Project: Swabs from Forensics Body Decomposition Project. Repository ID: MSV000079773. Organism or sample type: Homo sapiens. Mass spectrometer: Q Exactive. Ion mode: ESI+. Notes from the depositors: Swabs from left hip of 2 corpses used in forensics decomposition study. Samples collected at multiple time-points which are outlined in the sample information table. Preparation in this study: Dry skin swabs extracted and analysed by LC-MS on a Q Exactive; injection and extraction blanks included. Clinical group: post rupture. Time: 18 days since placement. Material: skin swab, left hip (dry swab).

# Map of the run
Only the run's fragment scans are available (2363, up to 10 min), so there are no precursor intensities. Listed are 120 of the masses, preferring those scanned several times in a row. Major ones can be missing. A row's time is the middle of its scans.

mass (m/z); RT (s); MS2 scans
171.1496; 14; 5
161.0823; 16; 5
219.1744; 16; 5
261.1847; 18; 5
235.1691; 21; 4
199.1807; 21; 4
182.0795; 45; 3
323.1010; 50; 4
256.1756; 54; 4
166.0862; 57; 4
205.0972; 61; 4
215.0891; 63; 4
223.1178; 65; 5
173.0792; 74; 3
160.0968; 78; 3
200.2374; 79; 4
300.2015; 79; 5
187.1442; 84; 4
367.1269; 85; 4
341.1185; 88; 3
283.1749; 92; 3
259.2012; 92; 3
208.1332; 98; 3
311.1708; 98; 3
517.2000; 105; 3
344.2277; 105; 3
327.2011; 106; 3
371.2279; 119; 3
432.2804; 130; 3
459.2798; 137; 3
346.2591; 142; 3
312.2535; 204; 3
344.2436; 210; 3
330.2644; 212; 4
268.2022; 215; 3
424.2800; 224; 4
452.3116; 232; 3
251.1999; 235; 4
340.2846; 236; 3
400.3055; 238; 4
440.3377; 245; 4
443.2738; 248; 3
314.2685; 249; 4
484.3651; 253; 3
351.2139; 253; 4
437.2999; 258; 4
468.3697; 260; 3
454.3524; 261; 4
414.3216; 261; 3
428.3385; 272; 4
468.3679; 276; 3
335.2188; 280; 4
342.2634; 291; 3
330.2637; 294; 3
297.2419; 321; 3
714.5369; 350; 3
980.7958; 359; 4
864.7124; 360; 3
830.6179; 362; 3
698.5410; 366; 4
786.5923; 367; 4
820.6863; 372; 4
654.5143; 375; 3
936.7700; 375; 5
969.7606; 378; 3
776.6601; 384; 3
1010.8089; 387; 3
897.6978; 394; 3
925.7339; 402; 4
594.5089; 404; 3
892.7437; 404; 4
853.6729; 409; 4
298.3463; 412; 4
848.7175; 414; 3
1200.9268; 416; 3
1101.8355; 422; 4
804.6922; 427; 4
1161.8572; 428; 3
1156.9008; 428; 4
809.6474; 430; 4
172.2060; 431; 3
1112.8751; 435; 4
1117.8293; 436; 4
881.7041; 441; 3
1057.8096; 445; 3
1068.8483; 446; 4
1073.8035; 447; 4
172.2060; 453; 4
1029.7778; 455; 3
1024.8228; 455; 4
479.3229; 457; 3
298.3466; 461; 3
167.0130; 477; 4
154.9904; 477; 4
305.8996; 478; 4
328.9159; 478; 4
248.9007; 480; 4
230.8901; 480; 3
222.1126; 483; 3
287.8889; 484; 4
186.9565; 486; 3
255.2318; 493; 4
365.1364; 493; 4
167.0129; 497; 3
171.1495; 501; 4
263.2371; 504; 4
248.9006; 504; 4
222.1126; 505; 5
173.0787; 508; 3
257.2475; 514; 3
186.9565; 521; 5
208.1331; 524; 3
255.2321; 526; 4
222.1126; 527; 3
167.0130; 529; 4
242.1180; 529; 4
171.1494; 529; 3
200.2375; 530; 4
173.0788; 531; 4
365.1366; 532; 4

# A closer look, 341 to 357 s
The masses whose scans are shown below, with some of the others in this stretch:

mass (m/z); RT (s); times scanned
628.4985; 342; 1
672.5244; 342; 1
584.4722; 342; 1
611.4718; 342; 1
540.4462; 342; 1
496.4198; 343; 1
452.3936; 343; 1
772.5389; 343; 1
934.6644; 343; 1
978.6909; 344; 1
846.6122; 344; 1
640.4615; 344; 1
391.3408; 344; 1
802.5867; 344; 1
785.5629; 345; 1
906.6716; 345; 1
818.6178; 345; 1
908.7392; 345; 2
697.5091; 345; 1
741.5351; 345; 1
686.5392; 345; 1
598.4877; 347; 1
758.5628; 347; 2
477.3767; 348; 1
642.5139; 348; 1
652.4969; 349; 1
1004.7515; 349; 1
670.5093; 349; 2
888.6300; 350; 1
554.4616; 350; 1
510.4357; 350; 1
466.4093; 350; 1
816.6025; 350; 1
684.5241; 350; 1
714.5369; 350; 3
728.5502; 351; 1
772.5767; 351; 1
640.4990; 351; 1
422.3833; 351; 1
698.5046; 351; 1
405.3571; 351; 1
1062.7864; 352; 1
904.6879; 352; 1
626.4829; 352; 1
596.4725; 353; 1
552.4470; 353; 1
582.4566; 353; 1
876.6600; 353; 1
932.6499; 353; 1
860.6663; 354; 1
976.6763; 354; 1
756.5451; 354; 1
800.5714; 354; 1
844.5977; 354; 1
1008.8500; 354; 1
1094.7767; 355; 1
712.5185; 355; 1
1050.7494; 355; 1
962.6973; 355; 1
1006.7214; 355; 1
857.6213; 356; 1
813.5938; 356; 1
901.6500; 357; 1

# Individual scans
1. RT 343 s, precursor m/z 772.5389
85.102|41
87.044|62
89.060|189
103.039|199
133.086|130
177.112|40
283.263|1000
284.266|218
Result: Assigned ions: 283.263 C18H35O2+, 103.039 C4H7O3+, 89.060 C4H9O2+. Likely CCCCCCCCCCCCCCCC(=O)OCCOCCOCCOCCOCCOCCOCCOCCOCCOCCOCC(=O)O or a close isomer (C38H74O14, [M+NH4]+). Class: Carboxylic acids and derivatives.

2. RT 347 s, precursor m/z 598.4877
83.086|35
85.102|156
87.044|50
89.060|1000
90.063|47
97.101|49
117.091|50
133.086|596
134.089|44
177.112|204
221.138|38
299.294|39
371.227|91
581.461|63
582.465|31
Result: Tentatively CCCCCCCCCCCCCCCOCCOCCOCCOCCOCCOCCOCCOCCO or a related isomer (C31H64O9, [M+NH4]+). Class: Organooxygen compounds.

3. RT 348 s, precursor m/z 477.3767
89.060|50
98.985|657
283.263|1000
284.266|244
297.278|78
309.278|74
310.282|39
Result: Peaks explained: 297.278 C19H37O2+, 283.263 C18H35O2+. Tentatively CCCCCCCCCCCCCCCC(=O)OCCOCCOCCOCCOCCO or a related isomer (C26H52O7, [M+H]+). Class: Fatty Acyls.

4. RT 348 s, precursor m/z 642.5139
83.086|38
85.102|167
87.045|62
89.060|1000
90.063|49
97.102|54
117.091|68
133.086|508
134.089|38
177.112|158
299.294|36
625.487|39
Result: Fragments: 177.112 C8H17O4+, 117.091 C6H13O2+, 97.102 C7H13+, 89.060 C4H9O2+, 87.045 C4H7O2+, 85.102 C6H13+. Tentatively CCCCCCCCCCCCCCCOCCOCCOCCOCCOCCOCCOCCOCCOCCO or a related isomer (C33H68O10, [M+NH4]+). Class: Organooxygen compounds.

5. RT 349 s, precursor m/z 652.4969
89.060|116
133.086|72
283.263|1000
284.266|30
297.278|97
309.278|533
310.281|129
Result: Ion formula probably C34H70NO10+. A better scan would help confirm this.
Possible structures for C34H66O10 [M+NH4]+ (probability): CCCCCCCCC=CCCCCCCCC(=O)OCCOCCOCCOCCOCCOCCOCCOCCO 0.36; not listed 0.64

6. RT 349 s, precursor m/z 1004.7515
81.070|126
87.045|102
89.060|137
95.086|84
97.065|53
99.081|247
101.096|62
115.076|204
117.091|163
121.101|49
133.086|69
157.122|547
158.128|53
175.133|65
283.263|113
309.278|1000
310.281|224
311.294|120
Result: By mass alone: 117.091 C6H13O2+, 115.076 C6H11O2+, 99.081 C6H11O+, 89.060 C4H9O2+, 81.070 C6H9+.

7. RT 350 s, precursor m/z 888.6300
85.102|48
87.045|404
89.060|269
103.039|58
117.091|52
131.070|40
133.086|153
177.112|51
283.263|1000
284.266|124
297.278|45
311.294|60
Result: By mass alone: 117.091 C6H13O2+, 103.039 C4H7O3+, 89.060 C4H9O2+, 87.045 C4H7O2+. Possible markers: 89.060 (polyethylene glycol unit). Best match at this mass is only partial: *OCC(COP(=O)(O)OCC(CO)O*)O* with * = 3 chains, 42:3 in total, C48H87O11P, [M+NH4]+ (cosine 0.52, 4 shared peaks).

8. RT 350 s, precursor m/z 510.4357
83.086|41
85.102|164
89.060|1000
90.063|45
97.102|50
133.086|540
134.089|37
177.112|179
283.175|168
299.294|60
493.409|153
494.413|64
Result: Precursor loses NH3 to 493.409. Fragments: 493.409 C27H57O7+, 283.175 C12H27O7+, 85.102 C6H13+. Tentatively CCCCCCCCCCCCCCCOCCOCCOCCOCCOCCOCCO or a related isomer (C27H56O7, [M+NH4]+). Class: Organooxygen compounds.

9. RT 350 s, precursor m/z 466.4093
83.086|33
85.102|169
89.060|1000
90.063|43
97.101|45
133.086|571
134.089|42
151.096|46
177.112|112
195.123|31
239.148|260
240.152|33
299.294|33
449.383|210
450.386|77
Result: Precursor loses NH3 to 449.383. Assigned ions: 449.383 C25H53O6+, 239.148 C10H23O6+. Tentatively CCCCCCCCCCCCCCCOCCOCCOCCOCCOCCO or a related isomer (C25H52O6, [M+NH4]+). Class: Organooxygen compounds.

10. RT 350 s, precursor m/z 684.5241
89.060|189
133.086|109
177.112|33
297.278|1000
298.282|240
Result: By mass alone: 89.060 C4H9O2+. Possible markers: 89.060 (polyethylene glycol unit). Tentative formulas, best first: C35H74NO11+, score 0.40.

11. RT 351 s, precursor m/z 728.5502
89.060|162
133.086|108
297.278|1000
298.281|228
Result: Peaks explained: 297.278 C19H37O2+, 89.060 C4H9O2+. Likely formula C37H74O12 ([M+NH4]+, ion C37H78NO12+).
Possible structures for C37H74O12 [M+NH4]+ (probability): CCCCCCCCCCCCCCCCC(=O)OCCOCCOCCOCCOCCOCCOCCOCCOCCOCCO (in silico) 0.19; not listed 0.81

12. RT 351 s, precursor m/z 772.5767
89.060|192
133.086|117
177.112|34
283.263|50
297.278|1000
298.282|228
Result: Fragment formulas: 297.278 C19H37O2+, 283.263 C18H35O2+, 89.060 C4H9O2+. Likely formula C39H78O13 ([M+NH4]+, ion C39H82NO13+).
Possible structures for C39H78O13 [M+NH4]+ (probability): CCCCCCCCCCCCCCCCC(=O)OCCOCCOCCOCCOCCOCCOCCOCCOCCOCCOCCO (in silico) 0.19; not listed 0.81

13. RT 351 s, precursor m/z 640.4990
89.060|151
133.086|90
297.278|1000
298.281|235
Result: Fragments: 297.278 C19H37O2+, 89.060 C4H9O2+. Likely formula C33H66O10 ([M+NH4]+, ion C33H70NO10+). Class: Fatty Acyls.
Possible structures for C33H66O10 [M+NH4]+ (probability): CCCCCCCCCCCCCCCCC(=O)OCCOCCOCCOCCOCCOCCOCCOCCO (in silico) 0.20; not listed 0.80

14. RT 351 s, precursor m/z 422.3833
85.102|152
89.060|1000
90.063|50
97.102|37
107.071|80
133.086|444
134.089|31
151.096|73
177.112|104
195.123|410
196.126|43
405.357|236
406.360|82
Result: Precursor loses NH3 to 405.357. Fragments: 405.357 C23H49O5+, 195.123 C8H19O5+. Tentatively 2-[2-[2-(2-pentadecoxyethoxy)ethoxy]ethoxy]ethanol, CCCCCCCCCCCCCCCOCCOCCOCCOCCO or a related isomer (C23H48O5, [M+NH4]+). Class: Organooxygen compounds.

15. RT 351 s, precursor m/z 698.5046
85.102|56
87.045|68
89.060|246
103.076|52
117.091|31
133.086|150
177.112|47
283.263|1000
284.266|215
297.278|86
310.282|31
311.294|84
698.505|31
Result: Fragments: 311.294 C20H39O2+, 297.278 C19H37O2+, 283.263 C18H35O2+, 89.060 C4H9O2+, 87.045 C4H7O2+, 85.102 C6H13+. Ion formula probably C35H72NO12+.
Possible structures for C35H68O12 [M+NH4]+ (probability): CCCCCCCCCCCCCCCC(=O)OCCOCCOCCOCCOCCOCCOCCOCCOCCC(=O)O 0.48; CCCCCCCCCCCCCCCC(=O)OCCOCCOCCOCCOCCOCCOCCOCCOCC(=O)OC 0.09; not listed 0.43

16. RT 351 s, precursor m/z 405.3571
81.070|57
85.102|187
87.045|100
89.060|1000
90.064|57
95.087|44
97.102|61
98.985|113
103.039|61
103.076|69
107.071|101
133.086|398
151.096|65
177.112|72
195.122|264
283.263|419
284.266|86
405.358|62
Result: Comes out with scan 14, and together they fit one molecule, C23H48O5, as [M+NH4]+ there and [M+H]+ here. Assigned product ions: 195.122 C8H19O5+, 107.071 C4H11O3+, 103.076 C5H11O2+, 85.102 C6H13+. Tentatively 2-[2-[2-(2-pentadecoxyethoxy)ethoxy]ethoxy]ethanol, CCCCCCCCCCCCCCCOCCOCCOCCOCCO or a related isomer (C23H48O5, [M+H]+). Class: Organooxygen compounds.

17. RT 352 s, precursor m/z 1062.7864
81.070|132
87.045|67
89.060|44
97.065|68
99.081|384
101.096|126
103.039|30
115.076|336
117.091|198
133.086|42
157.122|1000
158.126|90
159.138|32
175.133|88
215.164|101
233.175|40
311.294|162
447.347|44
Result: By mass alone: 117.091 C6H13O2+, 115.076 C6H11O2+, 101.096 C6H13O+, 99.081 C6H11O+, 81.070 C6H9+.

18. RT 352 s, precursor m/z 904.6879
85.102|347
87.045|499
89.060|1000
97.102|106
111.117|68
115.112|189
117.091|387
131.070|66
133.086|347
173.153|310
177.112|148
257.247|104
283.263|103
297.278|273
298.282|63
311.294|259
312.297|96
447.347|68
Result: Assigned ions: 117.091 C6H13O2+, 89.060 C4H9O2+, 87.045 C4H7O2+. Likely formula C46H94O15 ([M+NH4]+, ion C46H98NO15+).

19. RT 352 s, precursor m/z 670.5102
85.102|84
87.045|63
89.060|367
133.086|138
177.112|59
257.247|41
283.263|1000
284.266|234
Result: Assigned ions: 283.263 C18H35O2+, 89.060 C4H9O2+. Likely CCCCCCCCCCCCCCCC(=O)OCCOCCOCCOCCOCCOCCOCCOCCOCCO or a close isomer (C34H68O11, [M+NH4]+). Class: Fatty Acyls.

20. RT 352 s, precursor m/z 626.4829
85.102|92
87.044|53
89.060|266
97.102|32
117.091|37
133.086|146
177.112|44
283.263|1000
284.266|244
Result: Assigned ions: 283.263 C18H35O2+, 89.060 C4H9O2+, 85.102 C6H13+. Likely CCCCCCCCCCCCCCCC(=O)OCCOCCOCCOCCOCCOCCOCCOCCO or a close isomer (C32H64O10, [M+NH4]+). Class: Fatty Acyls.

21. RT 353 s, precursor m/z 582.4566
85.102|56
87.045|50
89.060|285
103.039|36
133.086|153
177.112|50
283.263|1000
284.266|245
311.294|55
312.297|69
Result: Assigned product ions: 311.294 C20H39O2+, 283.263 C18H35O2+, 177.112 C8H17O4+, 89.060 C4H9O2+, 87.045 C4H7O2+, 85.102 C6H13+. Tentatively CCCCCCCCCCCCCCCC(=O)OCCOCCOCCOCCOCCOCCOCCO or a related isomer (C30H60O9, [M+NH4]+).

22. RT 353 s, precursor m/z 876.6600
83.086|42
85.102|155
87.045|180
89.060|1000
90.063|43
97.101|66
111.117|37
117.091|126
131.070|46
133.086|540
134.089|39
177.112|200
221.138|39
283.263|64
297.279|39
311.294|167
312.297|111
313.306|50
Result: Peaks explained: 177.112 C8H17O4+, 89.060 C4H9O2+. Tentatively CCCCCCCCCCCCCCCCOCCOCCOCCOCCOCCOCCOCCOCCOCCOCCOCCOCCOCCOCCO or a related isomer (C44H90O15, [M+NH4]+). Class: Organooxygen compounds.
Possible structures for C44H90O15 [M+NH4]+ (probability): CCCCCCCCCCCCCCCCOCCOCCOCCOCCOCCOCCOCCOCCOCCOCCOCCOCCOCCOCCO 0.43; not listed 0.57

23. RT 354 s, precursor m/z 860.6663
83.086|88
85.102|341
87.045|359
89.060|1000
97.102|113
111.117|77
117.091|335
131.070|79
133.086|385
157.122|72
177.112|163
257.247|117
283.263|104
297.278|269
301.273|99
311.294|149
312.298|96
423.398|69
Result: Assigned ions: 297.278 C19H37O2+, 177.112 C8H17O4+, 117.091 C6H13O2+, 89.060 C4H9O2+, 87.045 C4H7O2+, 85.102 C6H13+. Tentatively CCCCCCCCCCCCCCCCCCOCCOCCOCCOCCOCCOCCOCCOCCOCCOCCOCCOCCOCCO or a related isomer (C44H90O14, [M+NH4]+). Class: Organooxygen compounds.

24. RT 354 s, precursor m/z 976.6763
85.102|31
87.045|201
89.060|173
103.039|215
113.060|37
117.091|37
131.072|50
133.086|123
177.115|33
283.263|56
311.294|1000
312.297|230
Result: By mass alone: 103.039 C4H7O3+, 89.060 C4H9O2+, 87.045 C4H7O2+. Possible markers: 89.060 (polyethylene glycol unit).

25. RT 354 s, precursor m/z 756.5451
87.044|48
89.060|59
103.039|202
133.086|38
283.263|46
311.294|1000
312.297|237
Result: Likely CCCCCCCCCCCCCCCCCC(=O)OCCOCCOCCOCCOCCOCCOCCOCCOCCOCC(=O)O or a close isomer (C38H74O13, [M+NH4]+). Class: Carboxylic acids and derivatives.

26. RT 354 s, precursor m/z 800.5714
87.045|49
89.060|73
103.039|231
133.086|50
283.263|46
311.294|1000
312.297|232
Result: Fragment formulas: 311.294 C20H39O2+, 283.263 C18H35O2+, 103.039 C4H7O3+, 89.060 C4H9O2+, 87.045 C4H7O2+. Likely CCCCCCCCCCCCCCCCCC(=O)OCCOCCOCCOCCOCCOCCOCCOCCOCCOCCOCC(=O)O or a close isomer (C40H78O14, [M+NH4]+). Class: Carboxylic acids and derivatives.

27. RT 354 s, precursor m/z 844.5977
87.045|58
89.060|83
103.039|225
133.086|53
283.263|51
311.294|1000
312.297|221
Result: Peaks explained: 311.294 C20H39O2+, 283.263 C18H35O2+, 103.039 C4H7O3+, 89.060 C4H9O2+, 87.045 C4H7O2+. Tentatively CCCCCCCCCCCCCCCCCC(=O)OCCOCCOCCOCCOCCOCCOCCOCCOCCOCCOCCOCC(=O)O or a related isomer (C42H82O15, [M+NH4]+). Class: Carboxylic acids and derivatives.

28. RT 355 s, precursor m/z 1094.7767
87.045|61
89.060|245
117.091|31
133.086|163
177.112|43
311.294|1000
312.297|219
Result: Fragment formulas: 311.294 C20H39O2+, 177.112 C8H17O4+, 89.060 C4H9O2+, 87.045 C4H7O2+. Likely formula C54H108O20 ([M+NH4]+, ion C54H112NO20+).
Possible structures for C54H108O20 [M+NH4]+ (probability): CCCCCCCCCCCCCCCCCC(=O)OCCOCCOCCOCCOCCOCCOCCOCCOCCOCCOCCOCCOCCOCCOCCOCCOCCOCCO (in silico) 0.22; not listed 0.78

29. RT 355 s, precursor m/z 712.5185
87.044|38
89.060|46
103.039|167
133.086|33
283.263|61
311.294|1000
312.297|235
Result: Fragment formulas: 311.294 C20H39O2+, 103.039 C4H7O3+. Likely CCCCCCCCCCCCCCCCCC(=O)OCCOCCOCCOCCOCCOCCOCCOCCOCC(=O)O or a close isomer (C36H70O12, [M+NH4]+). Class: Carboxylic acids and derivatives.

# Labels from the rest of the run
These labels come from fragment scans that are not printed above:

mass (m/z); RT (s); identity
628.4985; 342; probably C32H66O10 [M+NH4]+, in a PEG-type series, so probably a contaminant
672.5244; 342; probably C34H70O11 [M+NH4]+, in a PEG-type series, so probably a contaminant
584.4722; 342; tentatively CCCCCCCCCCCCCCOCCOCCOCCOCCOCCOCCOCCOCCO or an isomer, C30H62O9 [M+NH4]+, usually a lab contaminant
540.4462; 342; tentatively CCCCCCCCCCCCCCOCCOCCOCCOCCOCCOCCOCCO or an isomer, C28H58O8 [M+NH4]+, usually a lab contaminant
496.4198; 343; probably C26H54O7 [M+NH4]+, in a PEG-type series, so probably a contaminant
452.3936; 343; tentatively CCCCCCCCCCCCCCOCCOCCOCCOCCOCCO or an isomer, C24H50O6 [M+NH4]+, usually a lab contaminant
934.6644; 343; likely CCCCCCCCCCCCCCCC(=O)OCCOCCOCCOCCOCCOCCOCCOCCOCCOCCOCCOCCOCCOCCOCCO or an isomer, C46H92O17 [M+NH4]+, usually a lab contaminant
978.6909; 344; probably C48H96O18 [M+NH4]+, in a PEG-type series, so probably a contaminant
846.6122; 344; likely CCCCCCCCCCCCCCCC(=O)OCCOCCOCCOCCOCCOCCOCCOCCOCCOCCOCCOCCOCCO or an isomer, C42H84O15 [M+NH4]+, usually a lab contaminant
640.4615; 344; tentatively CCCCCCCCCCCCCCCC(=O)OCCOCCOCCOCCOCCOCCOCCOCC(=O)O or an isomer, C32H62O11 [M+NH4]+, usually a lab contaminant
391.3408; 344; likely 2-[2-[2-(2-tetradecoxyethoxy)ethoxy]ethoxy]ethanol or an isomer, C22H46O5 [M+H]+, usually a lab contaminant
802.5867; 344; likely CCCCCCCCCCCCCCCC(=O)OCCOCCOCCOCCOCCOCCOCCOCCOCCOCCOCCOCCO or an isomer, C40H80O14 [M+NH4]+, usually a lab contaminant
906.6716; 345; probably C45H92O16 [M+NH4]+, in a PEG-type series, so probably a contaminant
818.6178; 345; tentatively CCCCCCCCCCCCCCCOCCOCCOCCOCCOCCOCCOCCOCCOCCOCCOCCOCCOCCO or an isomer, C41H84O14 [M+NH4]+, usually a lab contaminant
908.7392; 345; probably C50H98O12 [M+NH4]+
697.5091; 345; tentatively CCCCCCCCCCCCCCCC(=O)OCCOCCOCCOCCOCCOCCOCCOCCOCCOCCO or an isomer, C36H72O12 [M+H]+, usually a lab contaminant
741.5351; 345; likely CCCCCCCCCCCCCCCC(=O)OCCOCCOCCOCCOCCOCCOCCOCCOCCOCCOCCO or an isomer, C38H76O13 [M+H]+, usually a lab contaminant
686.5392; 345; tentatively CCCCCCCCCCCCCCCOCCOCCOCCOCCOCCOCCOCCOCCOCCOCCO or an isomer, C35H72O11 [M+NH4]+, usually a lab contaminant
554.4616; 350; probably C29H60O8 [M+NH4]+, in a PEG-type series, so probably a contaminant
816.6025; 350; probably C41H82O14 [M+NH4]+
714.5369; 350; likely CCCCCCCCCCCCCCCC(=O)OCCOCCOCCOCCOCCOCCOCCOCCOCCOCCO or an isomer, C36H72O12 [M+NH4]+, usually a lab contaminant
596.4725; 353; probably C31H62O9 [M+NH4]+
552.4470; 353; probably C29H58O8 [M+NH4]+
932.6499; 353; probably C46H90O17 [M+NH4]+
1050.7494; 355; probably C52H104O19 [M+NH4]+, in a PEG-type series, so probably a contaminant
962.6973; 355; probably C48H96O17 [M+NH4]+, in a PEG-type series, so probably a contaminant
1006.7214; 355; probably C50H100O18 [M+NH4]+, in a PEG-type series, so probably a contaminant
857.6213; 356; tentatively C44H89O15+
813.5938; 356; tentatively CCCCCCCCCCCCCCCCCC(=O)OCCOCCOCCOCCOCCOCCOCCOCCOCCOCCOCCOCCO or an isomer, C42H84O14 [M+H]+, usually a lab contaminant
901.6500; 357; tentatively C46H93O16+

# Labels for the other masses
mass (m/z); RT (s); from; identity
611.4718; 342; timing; probably [M+H]+ of the molecule that gives 628.4985 (C32H66O10), in a PEG-type series, so probably a contaminant
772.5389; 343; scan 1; likely CCCCCCCCCCCCCCCC(=O)OCCOCCOCCOCCOCCOCCOCCOCCOCCOCCOCC(=O)O or an isomer, C38H74O14 [M+NH4]+, usually a lab contaminant
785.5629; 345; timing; probably [M+H]+ of the molecule that gives 802.5867 (C40H80O14), usually a lab contaminant
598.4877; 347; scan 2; tentatively CCCCCCCCCCCCCCCOCCOCCOCCOCCOCCOCCOCCOCCO or an isomer, C31H64O9 [M+NH4]+, usually a lab contaminant
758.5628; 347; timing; probably [M+NH4]+ of the molecule that gives 741.5351 (C38H76O13), usually a lab contaminant
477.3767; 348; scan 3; tentatively CCCCCCCCCCCCCCCC(=O)OCCOCCOCCOCCOCCO or an isomer, C26H52O7 [M+H]+, usually a lab contaminant
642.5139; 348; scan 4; tentatively CCCCCCCCCCCCCCCOCCOCCOCCOCCOCCOCCOCCOCCOCCO or an isomer, C33H68O10 [M+NH4]+, usually a lab contaminant
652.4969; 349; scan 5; tentatively C34H70NO10+
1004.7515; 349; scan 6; unknown
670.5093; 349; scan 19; likely CCCCCCCCCCCCCCCC(=O)OCCOCCOCCOCCOCCOCCOCCOCCOCCO or an isomer, C34H68O11 [M+NH4]+, usually a lab contaminant
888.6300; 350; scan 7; unknown
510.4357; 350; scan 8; tentatively CCCCCCCCCCCCCCCOCCOCCOCCOCCOCCOCCO or an isomer, C27H56O7 [M+NH4]+, usually a lab contaminant
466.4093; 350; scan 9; tentatively CCCCCCCCCCCCCCCOCCOCCOCCOCCOCCO or an isomer, C25H52O6 [M+NH4]+, usually a lab contaminant
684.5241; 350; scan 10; unknown
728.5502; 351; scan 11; probably C37H74O12 [M+NH4]+
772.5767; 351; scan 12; probably C39H78O13 [M+NH4]+
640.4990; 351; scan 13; probably C33H66O10 [M+NH4]+
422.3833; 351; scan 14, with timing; probably [M+NH4]+ of the molecule that gives 405.3571 (C23H48O5), usually a lab contaminant
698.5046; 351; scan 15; tentatively C35H72NO12+
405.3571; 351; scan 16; tentatively 2-[2-[2-(2-pentadecoxyethoxy)ethoxy]ethoxy]ethanol or an isomer, C23H48O5 [M+H]+, usually a lab contaminant
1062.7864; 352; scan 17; unknown
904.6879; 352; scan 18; probably C46H94O15 [M+NH4]+
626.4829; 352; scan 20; likely CCCCCCCCCCCCCCCC(=O)OCCOCCOCCOCCOCCOCCOCCOCCO or an isomer, C32H64O10 [M+NH4]+, usually a lab contaminant
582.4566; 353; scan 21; tentatively CCCCCCCCCCCCCCCC(=O)OCCOCCOCCOCCOCCOCCOCCO or an isomer, C30H60O9 [M+NH4]+, usually a lab contaminant
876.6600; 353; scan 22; tentatively CCCCCCCCCCCCCCCCOCCOCCOCCOCCOCCOCCOCCOCCOCCOCCOCCOCCOCCOCCO or an isomer, C44H90O15 [M+NH4]+, usually a lab contaminant
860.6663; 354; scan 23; tentatively CCCCCCCCCCCCCCCCCCOCCOCCOCCOCCOCCOCCOCCOCCOCCOCCOCCOCCOCCO or an isomer, C44H90O14 [M+NH4]+, usually a lab contaminant
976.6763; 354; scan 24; unknown
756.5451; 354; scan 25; likely CCCCCCCCCCCCCCCCCC(=O)OCCOCCOCCOCCOCCOCCOCCOCCOCCOCC(=O)O or an isomer, C38H74O13 [M+NH4]+, usually a lab contaminant
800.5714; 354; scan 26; likely CCCCCCCCCCCCCCCCCC(=O)OCCOCCOCCOCCOCCOCCOCCOCCOCCOCCOCC(=O)O or an isomer, C40H78O14 [M+NH4]+, usually a lab contaminant
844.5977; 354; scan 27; tentatively CCCCCCCCCCCCCCCCCC(=O)OCCOCCOCCOCCOCCOCCOCCOCCOCCOCCOCCOCC(=O)O or an isomer, C42H82O15 [M+NH4]+, usually a lab contaminant
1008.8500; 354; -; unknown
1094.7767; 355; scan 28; probably C54H108O20 [M+NH4]+, in a PEG-type series, so probably a contaminant
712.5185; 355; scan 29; likely CCCCCCCCCCCCCCCCCC(=O)OCCOCCOCCOCCOCCOCCOCCOCCOCC(=O)O or an isomer, C36H70O12 [M+NH4]+, usually a lab contaminant

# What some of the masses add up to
- At 342 s, 2 masses probably come from one molecule, C32H66O10, in a PEG-type series, so probably a contaminant: 628.4985 [M+NH4]+ and 611.4718 [M+H]+.
- At 344 s, 2 masses probably come from one molecule, likely CCCCCCCCCCCCCCCC(=O)OCCOCCOCCOCCOCCOCCOCCOCCOCCOCCOCCOCCO or an isomer (C40H80O14), usually a lab contaminant: 802.5867 [M+NH4]+ and 785.5629 [M+H]+.
- At 345 s, 2 masses probably come from one molecule, likely CCCCCCCCCCCCCCCC(=O)OCCOCCOCCOCCOCCOCCOCCOCCOCCOCCOCCO or an isomer (C38H76O13), usually a lab contaminant: 741.5351 [M+H]+ and 758.5628 [M+NH4]+.
- At 351 s, 2 masses probably come from one molecule, tentatively 2-[2-[2-(2-pentadecoxyethoxy)ethoxy]ethoxy]ethanol or an isomer (C23H48O5), usually a lab contaminant: 405.3571 [M+H]+ and 422.3833 [M+NH4]+.